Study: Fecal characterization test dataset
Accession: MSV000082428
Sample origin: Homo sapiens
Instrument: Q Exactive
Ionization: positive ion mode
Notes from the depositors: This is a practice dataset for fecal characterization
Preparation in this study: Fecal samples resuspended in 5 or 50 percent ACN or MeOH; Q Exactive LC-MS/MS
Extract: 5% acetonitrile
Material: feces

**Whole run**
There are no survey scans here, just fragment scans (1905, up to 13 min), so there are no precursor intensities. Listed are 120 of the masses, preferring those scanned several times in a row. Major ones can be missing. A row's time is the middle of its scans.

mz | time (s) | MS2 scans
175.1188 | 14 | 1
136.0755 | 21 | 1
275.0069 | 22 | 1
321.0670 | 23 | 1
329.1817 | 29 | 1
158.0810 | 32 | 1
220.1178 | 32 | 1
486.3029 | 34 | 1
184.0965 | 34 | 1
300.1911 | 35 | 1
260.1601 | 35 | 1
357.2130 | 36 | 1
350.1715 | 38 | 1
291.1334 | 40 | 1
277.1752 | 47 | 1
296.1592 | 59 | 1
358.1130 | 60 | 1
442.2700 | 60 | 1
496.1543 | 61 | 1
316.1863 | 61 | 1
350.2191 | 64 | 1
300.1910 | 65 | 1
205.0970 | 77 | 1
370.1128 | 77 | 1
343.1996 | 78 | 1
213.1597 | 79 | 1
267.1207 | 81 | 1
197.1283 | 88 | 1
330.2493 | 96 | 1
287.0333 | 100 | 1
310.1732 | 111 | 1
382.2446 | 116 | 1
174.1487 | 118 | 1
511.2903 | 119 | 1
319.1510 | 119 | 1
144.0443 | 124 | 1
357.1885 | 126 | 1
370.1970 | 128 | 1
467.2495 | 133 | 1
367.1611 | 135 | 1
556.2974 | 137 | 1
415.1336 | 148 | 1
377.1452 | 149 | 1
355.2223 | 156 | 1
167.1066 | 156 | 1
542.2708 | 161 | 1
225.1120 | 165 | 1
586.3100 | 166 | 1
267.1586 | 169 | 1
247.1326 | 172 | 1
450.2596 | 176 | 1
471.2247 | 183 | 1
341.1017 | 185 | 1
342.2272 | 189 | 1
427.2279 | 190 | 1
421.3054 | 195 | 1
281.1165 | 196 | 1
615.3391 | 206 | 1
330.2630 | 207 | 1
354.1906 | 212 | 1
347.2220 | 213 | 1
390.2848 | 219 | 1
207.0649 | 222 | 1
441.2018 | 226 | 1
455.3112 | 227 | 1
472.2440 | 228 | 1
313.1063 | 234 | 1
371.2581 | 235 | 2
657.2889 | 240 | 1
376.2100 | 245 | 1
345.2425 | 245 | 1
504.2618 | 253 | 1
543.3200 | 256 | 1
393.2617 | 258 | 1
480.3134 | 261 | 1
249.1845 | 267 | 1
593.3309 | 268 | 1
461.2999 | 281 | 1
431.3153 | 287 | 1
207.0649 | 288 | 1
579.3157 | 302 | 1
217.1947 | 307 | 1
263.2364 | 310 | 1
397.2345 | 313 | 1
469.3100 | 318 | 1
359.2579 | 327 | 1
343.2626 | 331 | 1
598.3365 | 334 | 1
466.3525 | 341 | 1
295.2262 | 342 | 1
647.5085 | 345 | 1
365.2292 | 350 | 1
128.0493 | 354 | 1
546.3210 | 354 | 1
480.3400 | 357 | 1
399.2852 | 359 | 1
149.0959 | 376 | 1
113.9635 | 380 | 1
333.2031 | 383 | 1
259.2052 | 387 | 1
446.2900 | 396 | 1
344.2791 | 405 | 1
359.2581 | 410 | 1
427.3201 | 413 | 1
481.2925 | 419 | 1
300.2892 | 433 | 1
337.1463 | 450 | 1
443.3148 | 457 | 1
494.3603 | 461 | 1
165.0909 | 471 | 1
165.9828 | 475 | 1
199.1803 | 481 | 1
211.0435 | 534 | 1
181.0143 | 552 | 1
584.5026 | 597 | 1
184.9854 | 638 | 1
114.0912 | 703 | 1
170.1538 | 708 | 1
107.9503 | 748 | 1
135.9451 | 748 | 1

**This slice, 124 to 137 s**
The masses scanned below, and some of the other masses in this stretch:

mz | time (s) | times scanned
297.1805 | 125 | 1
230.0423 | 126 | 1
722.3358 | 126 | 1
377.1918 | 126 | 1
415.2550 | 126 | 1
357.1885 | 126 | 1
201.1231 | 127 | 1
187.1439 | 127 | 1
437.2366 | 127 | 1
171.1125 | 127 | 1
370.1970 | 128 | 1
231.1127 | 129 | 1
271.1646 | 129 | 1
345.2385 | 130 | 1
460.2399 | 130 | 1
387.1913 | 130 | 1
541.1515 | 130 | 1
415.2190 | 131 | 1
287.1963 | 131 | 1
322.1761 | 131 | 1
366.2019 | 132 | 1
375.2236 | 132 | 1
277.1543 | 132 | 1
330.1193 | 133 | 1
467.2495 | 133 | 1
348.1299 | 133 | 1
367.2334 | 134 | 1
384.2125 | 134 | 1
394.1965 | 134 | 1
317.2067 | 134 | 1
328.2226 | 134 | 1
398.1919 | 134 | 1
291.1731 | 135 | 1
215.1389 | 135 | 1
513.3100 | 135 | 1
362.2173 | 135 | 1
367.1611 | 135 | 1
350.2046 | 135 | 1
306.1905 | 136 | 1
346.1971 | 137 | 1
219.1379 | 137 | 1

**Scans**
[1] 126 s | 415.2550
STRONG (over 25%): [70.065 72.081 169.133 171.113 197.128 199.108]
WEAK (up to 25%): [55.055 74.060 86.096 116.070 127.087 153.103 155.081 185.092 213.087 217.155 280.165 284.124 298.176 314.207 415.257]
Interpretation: Likely formula C19H34N4O6 ([M+H]+, ion C19H35N4O6+). Confidence 0.98.
Chance of each structure for C19H34N4O6 [M+H]+: CC(C)C(NC(=O)C(NC(=O)C1CCCN1C(=O)C(N)C(C)O)C(C)C)C(=O)O (in silico) 0.21; not listed 0.79
Peak assignments: 415.257: precursor; 314.207: C15H28N3O4+; 298.176: C14H24N3O4+; 284.124: C12H18N3O5+; 217.155: C10H21N2O3+; 199.108: C9H15N2O3+; 197.128: C10H17N2O2+; 171.113: C8H15N2O2+; 169.133: C9H17N2O+; 155.081: C7H11N2O2+; 153.103: C8H13N2O+; 127.087: C6H11N2O+; 86.096: C5H12N+; 74.060: C3H8NO+; 72.081: C4H10N+; 70.065: C4H8N+

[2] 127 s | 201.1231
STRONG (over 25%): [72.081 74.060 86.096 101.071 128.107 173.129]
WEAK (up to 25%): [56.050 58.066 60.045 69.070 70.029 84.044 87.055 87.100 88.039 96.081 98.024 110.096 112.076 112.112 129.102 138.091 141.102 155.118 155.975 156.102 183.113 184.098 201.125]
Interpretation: Composition C9H17N2O3+; not identified further. Confidence 1.00. Likely class: Carboxylic acids and derivatives.
Peak assignments: 201.125: precursor; 173.129: C8H17N2O2+ (CO lost); 156.102: C8H14NO2+ (CH3NO lost); 155.118: C8H15N2O+ (CH2O2 lost); 141.102: C7H13N2O+ (C2H4O2 lost); 138.091: C8H12NO+ (CH5NO2 lost); 129.102: C6H13N2O+ (C3H4O2 lost); 128.107: C7H14NO+ (C2H3NO2 lost); 110.096: C7H12N+ (C2H5NO3 lost); 101.071: C4H9N2O+; 88.039: C3H6NO2+; 87.055: C3H7N2O+; 86.096: C5H12N+; 84.044: C4H6NO+; 74.060: C3H8NO+; 72.081: C4H10N+; 69.070: C5H9+; 60.045: C2H6NO+; 56.050: C3H6N+

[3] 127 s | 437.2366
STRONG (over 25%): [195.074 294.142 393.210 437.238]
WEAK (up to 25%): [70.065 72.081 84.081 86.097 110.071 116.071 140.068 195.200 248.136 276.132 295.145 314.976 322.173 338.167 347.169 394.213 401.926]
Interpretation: Appears at about the same time as scan 1, and together they fit one molecule, C19H34N4O6, as [M+H]+ there and [M+Na]+ here. That would make the ion C19H34N4NaO6+.
Chance of each structure for C19H34N4O6 [M+Na]+: CC(C)C(NC(=O)C(NC(=O)C1CCCN1C(=O)C(N)C(C)O)C(C)C)C(=O)O (in silico) 0.12; CC(C)C(N)C(=O)N1CCCC1C(=O)NC(C(=O)NC(C(=O)O)C(C)C)C(C)O (in silico) 0.04; not listed 0.84
Peak assignments: 437.238: precursor; 393.210: C17H30N4NaO5+ (C2H4O lost); 322.173: C14H25N3NaO4+; 294.142: C12H21N3NaO4+; 248.136: C11H19N3NaO2+; 195.074: C7H12N2NaO3+; 70.065: C4H8N+

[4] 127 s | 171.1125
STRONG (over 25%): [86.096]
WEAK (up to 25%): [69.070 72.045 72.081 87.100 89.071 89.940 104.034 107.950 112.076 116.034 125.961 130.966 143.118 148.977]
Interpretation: Likely formula C8H14N2O2 ([M+H]+, ion C8H15N2O2+). Confidence 0.71.
Chance of each structure for C8H14N2O2 [M+H]+: 2-methyl-5-propan-2-yl-2,5-dihydropyrazine-3,6-diol, CC1N=C(O)C(C(C)C)N=C1O 0.06; 3-(2-methylpropyl)piperazine-2,5-dione, CC(C)CC1NC(=O)CNC1=O 0.04; not listed 0.90
Peak assignments: 143.118: C7H15N2O+ (CO lost); 89.071: C3H9N2O+ (C5H6O lost); 86.096: C5H12N+ (C3H3NO2 lost); 72.081: C4H10N+ (C4H5NO2 lost); 72.045: C3H6NO+ (C5H9NO lost); 69.070: C5H9+

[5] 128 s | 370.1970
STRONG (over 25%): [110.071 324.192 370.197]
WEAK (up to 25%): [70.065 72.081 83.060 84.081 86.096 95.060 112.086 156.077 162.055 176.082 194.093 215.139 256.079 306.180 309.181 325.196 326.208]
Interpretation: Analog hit: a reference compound | O=C(O)C(Cc1cnc[nH]1)NC1CCCC1 | [M+H]+ | delta +146.0579 | +C6H10O4. 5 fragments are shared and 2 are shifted. Formula C17H27N3O6, [M+H]+. The formula is firmer than the structure.
Peak assignments: 370.197: precursor; 326.208: C16H28N3O4+ (CO2 lost); 324.192: C16H26N3O4+ (CH2O2 lost); 156.077: C6H10N3O2+; 112.086: C5H10N3+; 110.071: C5H8N3+; 95.060: C5H7N2+; 83.060: C4H7N2+

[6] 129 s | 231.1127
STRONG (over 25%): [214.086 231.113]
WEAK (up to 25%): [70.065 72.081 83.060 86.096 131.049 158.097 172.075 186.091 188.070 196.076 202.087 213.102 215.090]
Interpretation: Composition C13H15N2O2+; not identified further. May be an in-source fragment. Confidence 1.00.
Peak assignments: 231.113: precursor; 214.086: C13H12NO2+ (NH3 lost); 213.102: C13H13N2O+ (H2O lost); 202.087: C12H12NO2+ (CH3N lost); 186.091: C12H12NO+ (CH3NO lost); 158.097: C11H12N+ (C2H3NO2 lost); 83.060: C4H7N2+; 72.081: C4H10N+; 70.065: C4H8N+

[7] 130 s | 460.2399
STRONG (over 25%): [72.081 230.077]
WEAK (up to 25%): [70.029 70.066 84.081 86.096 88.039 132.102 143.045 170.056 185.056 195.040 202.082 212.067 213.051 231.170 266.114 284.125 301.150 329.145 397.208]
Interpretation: Likely formula C19H33N5O8 ([M+H]+, ion C19H34N5O8+). Confidence 0.97.
Peak assignments: 329.145: C13H21N4O6+; 301.150: C12H21N4O5+; 284.125: C12H18N3O5+; 266.114: C12H16N3O4+; 231.170: C11H23N2O3+; 230.077: C8H12N3O5+; 213.051: C8H9N2O5+; 212.067: C8H10N3O4+; 202.082: C7H12N3O4+; 195.040: C8H7N2O4+; 185.056: C7H9N2O4+; 143.045: C5H7N2O3+; 88.039: C3H6NO2+; 86.096: C5H12N+; 72.081: C4H10N+; 70.066: C4H8N+; 70.029: C3H4NO+

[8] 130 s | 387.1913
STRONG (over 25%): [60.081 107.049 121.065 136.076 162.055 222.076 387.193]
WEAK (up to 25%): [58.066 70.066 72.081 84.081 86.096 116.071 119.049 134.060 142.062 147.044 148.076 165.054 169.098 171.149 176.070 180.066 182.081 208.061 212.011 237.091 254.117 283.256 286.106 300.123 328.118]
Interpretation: Likely formula C21H27N2O5 ([M]+, ion C21H27N2O5+). Confidence 0.93. Likely class: Carboxylic acids and derivatives.
Chance of each structure for C21H27N2O5 [M]+: C[N+](C)(C)C(Cc1ccc(O)cc1)C(=O)NC(Cc1ccc(O)cc1)C(=O)O (in silico) 0.22; not listed 0.78
Peak assignments: 387.193: precursor; 328.118: C18H18NO5+ (C3H9N lost); 300.123: C17H18NO4+ (C4H9NO lost); 254.117: C16H16NO2+; 237.091: C16H13O2+; 222.076: C11H12NO4+; 208.061: C10H10NO4+; 176.070: C10H10NO2+; 165.054: C9H9O3+; 162.055: C9H8NO2+; 148.076: C9H10NO+; 147.044: C9H7O2+; 136.076: C8H10NO+; 121.065: C8H9O+; 119.049: C8H7O+; 116.071: C5H10NO2+; 107.049: C7H7O+; 86.096: C5H12N+; 84.081: C5H10N+; 72.081: C4H10N+; 70.066: C4H8N+; 60.081: C3H10N+

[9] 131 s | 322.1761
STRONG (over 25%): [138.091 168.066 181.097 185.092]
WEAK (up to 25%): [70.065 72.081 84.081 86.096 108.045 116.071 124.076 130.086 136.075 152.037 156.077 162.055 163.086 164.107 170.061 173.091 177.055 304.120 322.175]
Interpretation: Tentative composition C16H24N3O4+. The call may need more than this one scan. Confidence 0.64.
Peak assignments: 322.175: precursor; 185.092: C8H13N2O3+; 181.097: C9H13N2O2+; 168.066: C8H10NO3+; 163.086: C9H11N2O+; 162.055: C9H8NO2+; 138.091: C8H12NO+; 130.086: C6H12NO2+; 108.045: C6H6NO+; 84.081: C5H10N+; 70.065: C4H8N+

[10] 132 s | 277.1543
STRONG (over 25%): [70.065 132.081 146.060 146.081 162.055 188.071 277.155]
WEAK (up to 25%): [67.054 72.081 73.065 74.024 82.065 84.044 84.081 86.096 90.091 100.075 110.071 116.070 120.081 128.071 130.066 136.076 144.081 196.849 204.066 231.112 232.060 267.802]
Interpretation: Likely formula C15H20N2O3 ([M+H]+, ion C15H21N2O3+). Confidence 0.86.
Chance of each structure for C15H20N2O3 [M+H]+: 2-(4-hydroxybutylamino)-3-(1H-indol-3-yl)propanoic acid, O=C(O)C(Cc1c[nH]c2ccccc12)NCCCCO 0.22; CC(C)(O)CNC(Cc1c[nH]c2ccccc12)C(=O)O 0.05; not listed 0.73
Peak assignments: 277.155: precursor; 231.112: C13H15N2O2+ (C2H6O lost); 204.066: C11H10NO3+ (C4H11N lost); 188.071: C11H10NO2+ (C4H11NO lost); 162.055: C9H8NO2+; 146.081: C6H12NO3+; 146.060: C9H8NO+; 144.081: C10H10N+; 136.076: C8H10NO+; 132.081: C9H10N+; 128.071: C6H10NO2+; 120.081: C8H10N+; 116.070: C5H10NO2+; 100.075: C5H10NO+; 90.091: C4H12NO+; 86.096: C5H12N+; 84.081: C5H10N+; 84.044: C4H6NO+; 82.065: C5H8N+; 74.024: C2H4NO2+; 73.065: C4H9O+; 72.081: C4H10N+; 70.065: C4H8N+; 67.054: C5H7+

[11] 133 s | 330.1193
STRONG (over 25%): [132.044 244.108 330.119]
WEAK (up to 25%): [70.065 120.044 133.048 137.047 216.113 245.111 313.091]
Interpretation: Formula only (level 4): ion C15H16N5O4+; adduct uncertain.
Peak assignments: 330.119: precursor; 244.108: C13H14N3O2+ (C2H2N2O2 lost); 216.113: C12H14N3O+; 137.047: C7H7NO2+•; 132.044: C8H6NO+; 70.065: C4H8N+

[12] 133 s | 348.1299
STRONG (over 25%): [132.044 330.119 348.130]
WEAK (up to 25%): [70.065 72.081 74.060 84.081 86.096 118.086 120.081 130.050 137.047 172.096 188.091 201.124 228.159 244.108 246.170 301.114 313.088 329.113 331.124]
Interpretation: Best formula C15H17N5O5 as [M+H]+; not identified further.
Peak assignments: 348.130: precursor; 330.119: C15H16N5O4+ (H2O lost); 244.108: C13H14N3O2+; 188.091: C8H14NO4+; 132.044: C8H6NO+; 86.096: C5H12N+; 84.081: C5H10N+; 74.060: C3H8NO+; 72.081: C4H10N+; 70.065: C4H8N+

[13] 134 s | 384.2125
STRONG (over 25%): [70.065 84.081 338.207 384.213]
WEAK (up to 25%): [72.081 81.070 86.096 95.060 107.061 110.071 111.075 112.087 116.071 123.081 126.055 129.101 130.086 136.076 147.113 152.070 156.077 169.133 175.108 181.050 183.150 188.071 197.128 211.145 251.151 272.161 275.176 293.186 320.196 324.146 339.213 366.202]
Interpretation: Likely formula C18H29N3O6 ([M+H]+, ion C18H30N3O6+). Confidence 0.72.
Chance of each structure for C18H29N3O6 [M+H]+: CCCNC(=O)C1OC1C(=O)NC(C(=O)N1CCCC1C(=O)O)C(C)CC 0.19; not listed 0.81
Peak assignments: 384.213: precursor; 366.202: C18H28N3O5+ (H2O lost); 338.207: C17H28N3O4+ (CH2O2 lost); 320.196: C17H26N3O3+ (CH2O2 + H2O lost); 293.186: C16H25N2O3+ (C2H5NO3 lost); 275.176: C16H23N2O2+; 272.161: C12H22N3O4+; 211.145: C11H19N2O2+; 197.128: C10H17N2O2+; 188.071: C11H10NO2+; 183.150: C10H19N2O+; 181.050: C9H9O4+; 175.108: C7H15N2O3+; 169.133: C9H17N2O+; 156.077: C6H10N3O2+; 152.070: C8H10NO2+; 147.113: C6H15N2O2+; 136.076: C8H10NO+; 130.086: C6H12NO2+; 126.055: C6H8NO2+; 123.081: C8H11O+; 116.071: C5H10NO2+; 112.087: C5H10N3+; 110.071: C5H8N3+; 107.061: C6H7N2+; 95.060: C5H7N2+; 86.096: C5H12N+; 84.081: C5H10N+; 81.070: C6H9+; 72.081: C4H10N+; 70.065: C4H8N+

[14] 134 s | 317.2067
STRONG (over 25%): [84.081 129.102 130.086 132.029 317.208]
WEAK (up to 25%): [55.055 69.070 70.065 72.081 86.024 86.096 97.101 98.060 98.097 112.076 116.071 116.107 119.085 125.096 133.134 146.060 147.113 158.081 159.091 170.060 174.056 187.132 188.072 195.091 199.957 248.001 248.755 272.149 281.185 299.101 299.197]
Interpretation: Likely formula C15H28N2O5 ([M+H]+, ion C15H29N2O5+). Confidence 0.93. Likely class: Carboxylic acids and derivatives.
Chance of each structure for C15H28N2O5 [M+H]+: 9-[[(1S)-5-amino-1-carboxypentyl]amino]-9-oxononanoic acid, NCCCCC(NC(=O)CCCCCCCC(=O)O)C(=O)O (in silico) 0.17; 9-[[(5S)-5-amino-5-carboxypentyl]amino]-9-oxononanoic acid, NC(CCCCNC(=O)CCCCCCCC(=O)O)C(=O)O 0.11; not listed 0.72
Peak assignments: 317.208: precursor; 281.185: C15H25N2O3+ (2 H2O lost); 272.149: C13H22NO5+ (C2H7N lost); 158.081: C7H12NO3+; 147.113: C6H15N2O2+; 146.060: C9H8NO+; 133.134: C6H17N2O+; 132.029: C4H6NO4+; 130.086: C6H12NO2+; 129.102: C6H13N2O+; 125.096: C8H13O+; 116.107: C6H14NO+; 98.060: C5H8NO+; 86.096: C5H12N+; 86.024: C3H4NO2+; 84.081: C5H10N+; 72.081: C4H10N+; 70.065: C4H8N+

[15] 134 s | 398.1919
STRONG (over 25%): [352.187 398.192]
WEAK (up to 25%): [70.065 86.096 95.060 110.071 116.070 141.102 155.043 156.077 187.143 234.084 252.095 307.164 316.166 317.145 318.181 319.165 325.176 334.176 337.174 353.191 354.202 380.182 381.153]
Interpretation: Tentative composition C18H28N3O7+. Confidence 0.64.
Peak assignments: 398.192: precursor; 352.187: C17H26N3O5+ (CH2O2 lost); 334.176: C17H24N3O4+ (CH2O2 + H2O lost); 316.166: C17H22N3O3+; 110.071: C5H8N3+; 86.096: C5H12N+; 70.065: C4H8N+

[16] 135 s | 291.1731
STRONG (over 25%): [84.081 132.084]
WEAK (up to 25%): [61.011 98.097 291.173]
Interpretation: Likely formula C13H26N2O3S ([M+H]+, ion C13H27N2O3S+). Confidence 1.00. Likely class: Carboxylic acids and derivatives.
Peak assignments: 291.173: precursor; 132.084: C6H14NS+; 84.081: C5H10N+

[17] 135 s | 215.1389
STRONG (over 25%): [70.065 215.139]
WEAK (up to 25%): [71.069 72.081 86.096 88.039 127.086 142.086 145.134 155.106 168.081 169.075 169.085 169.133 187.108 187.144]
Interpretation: Composition C10H19N2O3+; not identified further. Confidence 1.00.
Peak assignments: 215.139: precursor; 187.108: C8H15N2O3+ (C2H4 lost); 155.106: C9H15O2+ (CH4N2O lost); 142.086: C7H12NO2+ (C3H7NO lost); 127.086: C6H11N2O+ (C4H8O2 lost); 72.081: C4H10N+; 70.065: C4H8N+

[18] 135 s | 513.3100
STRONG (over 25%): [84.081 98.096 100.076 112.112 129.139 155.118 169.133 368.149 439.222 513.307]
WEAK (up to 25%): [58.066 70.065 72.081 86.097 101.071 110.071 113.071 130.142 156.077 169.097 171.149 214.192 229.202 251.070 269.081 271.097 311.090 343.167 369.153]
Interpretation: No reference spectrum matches. Ranked ion formulas (unconfirmed): C25H45N4O5S+, score 0.09. Small ions: 171.149 C9H19N2O+, 169.133 C9H17N2O+, 155.118 C8H15N2O+, 129.139 C7H17N2+, 113.071 C5H9N2O+, 112.112 C7H14N+, 100.076 C5H10NO+, 98.096 C6H12N+, 86.097 C5H12N+, 84.081 C5H10N+, 72.081 C4H10N+, 70.065 C4H8N+, 58.066 C3H8N+. Possible markers: 84.081 (lysine or pipecolate immonium), 70.065 (proline immonium).

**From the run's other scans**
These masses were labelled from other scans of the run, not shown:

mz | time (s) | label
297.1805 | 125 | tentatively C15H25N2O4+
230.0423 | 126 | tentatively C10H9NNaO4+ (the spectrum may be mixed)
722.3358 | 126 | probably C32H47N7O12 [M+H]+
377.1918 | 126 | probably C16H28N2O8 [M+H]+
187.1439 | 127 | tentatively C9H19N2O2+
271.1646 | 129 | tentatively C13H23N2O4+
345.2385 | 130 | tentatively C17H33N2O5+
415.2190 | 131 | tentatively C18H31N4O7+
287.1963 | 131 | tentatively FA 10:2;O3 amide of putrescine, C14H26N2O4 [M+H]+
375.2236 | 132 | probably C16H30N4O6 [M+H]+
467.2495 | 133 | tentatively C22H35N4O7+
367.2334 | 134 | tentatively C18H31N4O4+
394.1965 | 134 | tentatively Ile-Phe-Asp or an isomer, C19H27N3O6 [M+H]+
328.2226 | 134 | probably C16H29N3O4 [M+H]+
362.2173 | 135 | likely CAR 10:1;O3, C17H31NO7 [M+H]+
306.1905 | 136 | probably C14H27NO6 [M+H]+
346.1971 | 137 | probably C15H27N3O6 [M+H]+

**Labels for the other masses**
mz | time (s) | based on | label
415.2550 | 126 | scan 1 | probably C19H34N4O6 [M+H]+
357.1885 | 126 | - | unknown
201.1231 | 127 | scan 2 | C9H17N2O3+
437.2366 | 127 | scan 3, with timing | probably [M+Na]+ of the molecule that gives 415.2550 (C19H34N4O6)
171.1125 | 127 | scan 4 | probably C8H14N2O2 [M+H]+
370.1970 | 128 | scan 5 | probably C17H27N3O6 [M+H]+
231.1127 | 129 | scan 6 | C13H15N2O2+
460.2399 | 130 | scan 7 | probably C19H33N5O8 [M+H]+
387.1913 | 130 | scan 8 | probably C21H27N2O5 [M]+
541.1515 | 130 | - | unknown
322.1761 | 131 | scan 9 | tentatively C16H24N3O4+
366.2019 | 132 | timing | probably [M+H-H2O]+ of the molecule that gives 384.2125 (C18H29N3O6)
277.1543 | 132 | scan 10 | probably C15H20N2O3 [M+H]+
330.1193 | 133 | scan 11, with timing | probably [M+H-H2O]+ of the molecule that gives 348.1299 (C15H17N5O5)
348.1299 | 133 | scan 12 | probably C15H17N5O5 [M+H]+
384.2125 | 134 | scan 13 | probably C18H29N3O6 [M+H]+
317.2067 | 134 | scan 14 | probably C15H28N2O5 [M+H]+
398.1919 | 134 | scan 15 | tentatively C18H28N3O7+
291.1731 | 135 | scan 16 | probably C13H26N2O3S [M+H]+
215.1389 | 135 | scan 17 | C10H19N2O3+
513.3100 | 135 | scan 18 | unknown
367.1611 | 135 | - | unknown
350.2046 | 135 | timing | probably [M+Na]+ of the molecule that gives 328.2226 (C16H29N3O4)
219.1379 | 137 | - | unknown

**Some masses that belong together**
- At 126 s, 2 masses probably come from one molecule, C19H34N4O6: 415.2550 [M+H]+ and 437.2366 [M+Na]+.
- At 133 s, 2 masses probably come from one molecule, C15H17N5O5: 348.1299 [M+H]+ and 330.1193 [M+H-H2O]+.
- At 134 s, 2 masses probably come from one molecule, C18H29N3O6: 384.2125 [M+H]+ and 366.2019 [M+H-H2O]+.
- At 134 s, 2 masses probably come from one molecule, C16H29N3O4: 328.2226 [M+H]+ and 350.2046 [M+Na]+.